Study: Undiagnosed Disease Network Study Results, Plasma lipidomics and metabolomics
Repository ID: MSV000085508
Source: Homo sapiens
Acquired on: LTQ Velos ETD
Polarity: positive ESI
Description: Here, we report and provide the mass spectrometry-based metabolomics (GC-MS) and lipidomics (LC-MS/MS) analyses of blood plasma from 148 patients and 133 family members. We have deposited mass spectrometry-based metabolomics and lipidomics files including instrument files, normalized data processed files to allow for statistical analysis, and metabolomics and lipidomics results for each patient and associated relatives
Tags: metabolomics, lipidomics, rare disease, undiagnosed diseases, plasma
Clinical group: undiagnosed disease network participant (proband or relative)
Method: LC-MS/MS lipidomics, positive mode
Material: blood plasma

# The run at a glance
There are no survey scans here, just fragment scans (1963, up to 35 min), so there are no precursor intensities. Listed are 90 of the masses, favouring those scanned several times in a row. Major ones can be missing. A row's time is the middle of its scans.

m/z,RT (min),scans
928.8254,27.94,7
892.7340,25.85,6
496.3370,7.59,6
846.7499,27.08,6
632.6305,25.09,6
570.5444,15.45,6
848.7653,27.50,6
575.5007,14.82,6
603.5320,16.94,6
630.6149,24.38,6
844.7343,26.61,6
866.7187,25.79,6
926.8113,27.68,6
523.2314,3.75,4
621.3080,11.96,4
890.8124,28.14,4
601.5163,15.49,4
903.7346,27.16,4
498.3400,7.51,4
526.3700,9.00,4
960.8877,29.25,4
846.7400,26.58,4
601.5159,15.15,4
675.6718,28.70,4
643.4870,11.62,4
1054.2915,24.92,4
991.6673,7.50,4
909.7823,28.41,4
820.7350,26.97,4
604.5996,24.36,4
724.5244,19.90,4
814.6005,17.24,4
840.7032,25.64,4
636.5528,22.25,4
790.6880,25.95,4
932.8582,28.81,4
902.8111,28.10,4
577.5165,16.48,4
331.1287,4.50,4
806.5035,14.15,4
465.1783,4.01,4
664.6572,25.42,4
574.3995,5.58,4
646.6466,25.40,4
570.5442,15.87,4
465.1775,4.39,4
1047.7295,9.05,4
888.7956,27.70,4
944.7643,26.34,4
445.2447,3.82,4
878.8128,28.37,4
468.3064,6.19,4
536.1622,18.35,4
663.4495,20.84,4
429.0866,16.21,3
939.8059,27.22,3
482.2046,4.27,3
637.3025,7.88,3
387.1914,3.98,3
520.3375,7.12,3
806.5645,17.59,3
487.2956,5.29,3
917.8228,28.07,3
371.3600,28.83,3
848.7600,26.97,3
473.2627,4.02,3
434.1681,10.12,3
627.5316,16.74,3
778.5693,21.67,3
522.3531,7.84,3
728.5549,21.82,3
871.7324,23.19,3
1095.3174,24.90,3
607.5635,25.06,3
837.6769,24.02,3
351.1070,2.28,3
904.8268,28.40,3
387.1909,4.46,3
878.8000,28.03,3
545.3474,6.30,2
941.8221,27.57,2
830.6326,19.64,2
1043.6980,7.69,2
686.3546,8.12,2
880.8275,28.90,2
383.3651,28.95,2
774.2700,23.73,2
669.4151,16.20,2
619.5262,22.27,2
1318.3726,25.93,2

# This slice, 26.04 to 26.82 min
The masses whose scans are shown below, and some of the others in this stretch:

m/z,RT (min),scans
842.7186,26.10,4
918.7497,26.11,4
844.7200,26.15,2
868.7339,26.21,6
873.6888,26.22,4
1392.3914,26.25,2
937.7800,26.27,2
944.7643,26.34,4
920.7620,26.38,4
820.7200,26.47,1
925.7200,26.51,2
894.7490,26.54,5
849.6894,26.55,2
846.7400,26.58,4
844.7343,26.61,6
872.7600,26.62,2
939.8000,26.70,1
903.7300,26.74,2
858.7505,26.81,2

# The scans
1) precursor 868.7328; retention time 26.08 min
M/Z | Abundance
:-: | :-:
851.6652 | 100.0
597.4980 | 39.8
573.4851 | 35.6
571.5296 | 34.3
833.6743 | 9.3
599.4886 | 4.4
Best ion formula, uncertain: C55H98NO6+. This scan alone may not settle the call.

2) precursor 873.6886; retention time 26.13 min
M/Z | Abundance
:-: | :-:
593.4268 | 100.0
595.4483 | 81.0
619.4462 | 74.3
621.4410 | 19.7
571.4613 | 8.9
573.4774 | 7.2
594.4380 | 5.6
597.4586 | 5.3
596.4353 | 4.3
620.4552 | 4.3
The ion is C55H94NaO6+. This scan alone may not settle the call.

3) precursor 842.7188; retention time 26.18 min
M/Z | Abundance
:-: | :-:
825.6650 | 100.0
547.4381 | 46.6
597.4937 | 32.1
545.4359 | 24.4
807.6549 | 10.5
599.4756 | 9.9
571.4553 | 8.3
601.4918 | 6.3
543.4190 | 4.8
Best ion formula, uncertain: C53H96NO6+. Some main peaks are unassigned, so the spectrum may be mixed.

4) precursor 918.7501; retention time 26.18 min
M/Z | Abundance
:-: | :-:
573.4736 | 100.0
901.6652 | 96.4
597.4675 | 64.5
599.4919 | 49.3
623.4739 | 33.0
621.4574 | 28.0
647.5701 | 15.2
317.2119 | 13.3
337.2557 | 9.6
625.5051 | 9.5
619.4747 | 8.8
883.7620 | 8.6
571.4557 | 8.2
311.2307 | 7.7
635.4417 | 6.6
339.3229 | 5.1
The ion is C59H100NO6+.

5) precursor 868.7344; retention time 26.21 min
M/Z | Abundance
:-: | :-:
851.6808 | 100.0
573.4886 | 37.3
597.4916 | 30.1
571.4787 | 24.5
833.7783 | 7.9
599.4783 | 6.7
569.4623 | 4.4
The ion is C55H98NO6+. Some main peaks are unassigned, so the spectrum may be mixed.

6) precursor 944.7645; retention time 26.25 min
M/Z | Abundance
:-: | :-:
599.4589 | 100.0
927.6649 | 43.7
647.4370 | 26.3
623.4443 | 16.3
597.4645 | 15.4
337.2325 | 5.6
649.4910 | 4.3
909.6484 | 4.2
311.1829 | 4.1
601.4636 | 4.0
The ion is C61H102NO6+. This scan alone may not settle the call.

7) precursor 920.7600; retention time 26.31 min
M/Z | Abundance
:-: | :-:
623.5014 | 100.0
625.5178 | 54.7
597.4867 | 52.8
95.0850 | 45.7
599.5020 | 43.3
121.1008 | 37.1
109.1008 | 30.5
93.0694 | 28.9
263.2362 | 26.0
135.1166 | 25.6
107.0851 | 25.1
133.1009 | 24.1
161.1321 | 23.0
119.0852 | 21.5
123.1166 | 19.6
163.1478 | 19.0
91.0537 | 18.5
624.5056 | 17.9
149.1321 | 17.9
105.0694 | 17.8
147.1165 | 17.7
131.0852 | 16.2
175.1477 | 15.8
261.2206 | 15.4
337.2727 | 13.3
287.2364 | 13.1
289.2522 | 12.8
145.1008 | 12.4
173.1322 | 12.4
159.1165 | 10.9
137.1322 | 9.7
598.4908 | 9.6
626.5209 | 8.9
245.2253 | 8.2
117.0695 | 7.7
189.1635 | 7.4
Best ion formula, uncertain: C59H102NO6+.
Peak assignments:
- 91.0537: C7H7+
- 93.0694: C7H9+
- 95.0850: C7H11+
- 105.0694: C8H9+
- 107.0851: C8H11+
- 109.1008: C8H13+
- 117.0695: C9H9+
- 119.0852: C9H11+
- 121.1008: C9H13+
- 123.1166: C9H15+
- 131.0852: C10H11+
- 133.1009: C10H13+
- 135.1166: C10H15+
- 137.1322: C10H17+
- 145.1008: C11H13+
- 147.1165: C11H15+
- 149.1321: C11H17+
- 159.1165: C12H15+
- 161.1321: C12H17+
- 163.1478: C12H19+
- 173.1322: C13H17+
- 175.1477: C13H19+
- 189.1635: C14H21+
- 245.2253: C18H29+
- 261.2206: C18H29O+
- 263.2362: C18H31O+
- 287.2364: C20H31O+
- 289.2522: C20H33O+
- 337.2727: C21H37O3+
- 597.4867: C39H65O4+
- 599.5020: C39H67O4+
- 623.5014: C41H67O4+
- 625.5178: C41H69O4+

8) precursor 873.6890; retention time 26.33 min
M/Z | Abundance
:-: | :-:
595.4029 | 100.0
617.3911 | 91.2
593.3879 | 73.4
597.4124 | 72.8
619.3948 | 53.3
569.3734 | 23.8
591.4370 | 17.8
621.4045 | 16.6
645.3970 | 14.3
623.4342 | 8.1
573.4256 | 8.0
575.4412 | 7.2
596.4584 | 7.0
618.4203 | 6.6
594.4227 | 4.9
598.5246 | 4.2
The ion is C55H94NaO6+. This scan alone may not settle the call.

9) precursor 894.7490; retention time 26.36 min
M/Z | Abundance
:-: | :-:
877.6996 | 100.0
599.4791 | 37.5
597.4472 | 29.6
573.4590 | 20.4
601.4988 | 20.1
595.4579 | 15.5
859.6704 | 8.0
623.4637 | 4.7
Best ion formula, uncertain: C57H100NO6+. Some main peaks are unassigned, so the spectrum may be mixed.

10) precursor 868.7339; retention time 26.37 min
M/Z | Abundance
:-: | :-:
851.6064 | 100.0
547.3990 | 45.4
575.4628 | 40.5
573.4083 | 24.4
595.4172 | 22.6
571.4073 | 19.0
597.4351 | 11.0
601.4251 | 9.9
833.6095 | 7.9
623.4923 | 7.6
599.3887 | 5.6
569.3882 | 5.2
Best ion formula, uncertain: C55H98NO6+. Some main peaks are unassigned, so the spectrum may be mixed.

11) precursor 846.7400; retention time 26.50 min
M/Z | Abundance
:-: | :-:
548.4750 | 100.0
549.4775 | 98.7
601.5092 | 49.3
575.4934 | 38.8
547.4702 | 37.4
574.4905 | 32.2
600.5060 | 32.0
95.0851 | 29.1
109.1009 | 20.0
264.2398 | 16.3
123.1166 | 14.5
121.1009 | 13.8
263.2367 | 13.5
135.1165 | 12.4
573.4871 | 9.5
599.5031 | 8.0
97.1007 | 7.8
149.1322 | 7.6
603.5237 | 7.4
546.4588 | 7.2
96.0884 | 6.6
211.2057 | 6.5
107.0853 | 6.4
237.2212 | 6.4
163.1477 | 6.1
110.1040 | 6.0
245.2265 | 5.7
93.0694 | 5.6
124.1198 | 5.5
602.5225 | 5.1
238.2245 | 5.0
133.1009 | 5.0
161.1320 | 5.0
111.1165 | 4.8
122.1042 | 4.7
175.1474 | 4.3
Best ion formula, uncertain: C53H98NO6+. What was isolated is the M+2 isotope of that ion.

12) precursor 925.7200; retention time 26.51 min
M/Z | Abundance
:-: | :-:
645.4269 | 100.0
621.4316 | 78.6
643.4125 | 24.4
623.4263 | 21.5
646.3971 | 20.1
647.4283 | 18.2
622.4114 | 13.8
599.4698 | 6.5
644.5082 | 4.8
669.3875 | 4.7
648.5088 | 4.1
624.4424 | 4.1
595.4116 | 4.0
The ion is C59H98NaO6+. This scan alone may not settle the call.

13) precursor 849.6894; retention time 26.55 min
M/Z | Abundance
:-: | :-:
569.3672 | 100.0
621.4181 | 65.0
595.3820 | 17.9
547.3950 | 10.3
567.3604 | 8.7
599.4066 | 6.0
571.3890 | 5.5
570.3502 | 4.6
The ion is C53H94NaO6+. This scan alone may not settle the call.

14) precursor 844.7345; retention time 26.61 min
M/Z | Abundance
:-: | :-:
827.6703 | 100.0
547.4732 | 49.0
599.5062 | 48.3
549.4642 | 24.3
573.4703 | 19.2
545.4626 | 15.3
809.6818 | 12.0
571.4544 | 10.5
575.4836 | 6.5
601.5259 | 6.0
The ion is C53H98NO6+.

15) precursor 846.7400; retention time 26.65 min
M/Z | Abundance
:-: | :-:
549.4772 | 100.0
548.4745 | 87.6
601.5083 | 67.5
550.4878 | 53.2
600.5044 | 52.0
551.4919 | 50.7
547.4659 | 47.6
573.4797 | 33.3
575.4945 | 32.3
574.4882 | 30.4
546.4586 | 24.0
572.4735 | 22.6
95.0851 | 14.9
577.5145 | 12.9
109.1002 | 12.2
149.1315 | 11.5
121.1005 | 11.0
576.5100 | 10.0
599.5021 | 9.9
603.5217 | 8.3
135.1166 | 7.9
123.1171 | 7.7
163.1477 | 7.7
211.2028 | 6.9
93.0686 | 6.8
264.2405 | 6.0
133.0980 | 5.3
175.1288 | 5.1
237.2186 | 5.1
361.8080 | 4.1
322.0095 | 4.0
Best ion formula, uncertain: C53H98NO6+. What was isolated is the M+2 isotope of that ion.

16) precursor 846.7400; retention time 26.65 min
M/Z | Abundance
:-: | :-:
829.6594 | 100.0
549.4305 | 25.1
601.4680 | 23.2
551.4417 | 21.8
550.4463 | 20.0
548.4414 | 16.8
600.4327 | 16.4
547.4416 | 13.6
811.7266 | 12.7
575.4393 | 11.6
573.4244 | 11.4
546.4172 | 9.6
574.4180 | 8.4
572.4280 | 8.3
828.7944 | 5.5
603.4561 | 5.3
Best ion formula, uncertain: C53H98NO6+. What was isolated is the M+2 isotope of that ion.

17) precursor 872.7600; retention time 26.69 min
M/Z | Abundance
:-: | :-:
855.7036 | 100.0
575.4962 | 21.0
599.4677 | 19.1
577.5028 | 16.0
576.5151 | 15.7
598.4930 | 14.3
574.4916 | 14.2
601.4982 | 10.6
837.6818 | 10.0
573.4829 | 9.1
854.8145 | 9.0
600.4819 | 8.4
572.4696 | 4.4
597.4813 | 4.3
Best ion formula, uncertain: C55H100NO6+. What was isolated is the M+2 isotope of that ion.

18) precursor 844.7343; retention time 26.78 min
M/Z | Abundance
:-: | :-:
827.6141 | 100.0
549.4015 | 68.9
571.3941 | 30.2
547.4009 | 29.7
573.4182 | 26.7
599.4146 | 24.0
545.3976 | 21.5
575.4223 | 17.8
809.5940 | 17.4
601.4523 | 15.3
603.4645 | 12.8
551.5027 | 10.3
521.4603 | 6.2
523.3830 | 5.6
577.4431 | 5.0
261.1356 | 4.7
Best ion formula, uncertain: C53H98NO6+. Some main peaks are unassigned, so the spectrum may be mixed.

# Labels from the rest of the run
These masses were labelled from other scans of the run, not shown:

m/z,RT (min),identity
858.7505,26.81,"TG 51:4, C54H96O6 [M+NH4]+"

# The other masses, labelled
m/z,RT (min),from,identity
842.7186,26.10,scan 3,tentatively C53H96NO6+ (the spectrum may be mixed)
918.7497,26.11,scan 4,probably C59H100NO6+
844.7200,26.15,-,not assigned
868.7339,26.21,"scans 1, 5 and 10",tentatively C55H98NO6+
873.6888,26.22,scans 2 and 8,probably C55H94NaO6+
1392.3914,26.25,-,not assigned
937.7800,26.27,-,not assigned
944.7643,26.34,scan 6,probably C61H102NO6+
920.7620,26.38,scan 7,tentatively C59H102NO6+
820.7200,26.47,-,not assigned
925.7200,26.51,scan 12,probably C59H98NaO6+
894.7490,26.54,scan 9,tentatively C57H100NO6+ (the spectrum may be mixed)
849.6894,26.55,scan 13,probably C53H94NaO6+
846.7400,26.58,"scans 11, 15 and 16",perhaps an isotope peak of C53H98NO6+
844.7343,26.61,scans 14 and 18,probably C53H98NO6+
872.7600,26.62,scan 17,perhaps an isotope peak of C55H100NO6+
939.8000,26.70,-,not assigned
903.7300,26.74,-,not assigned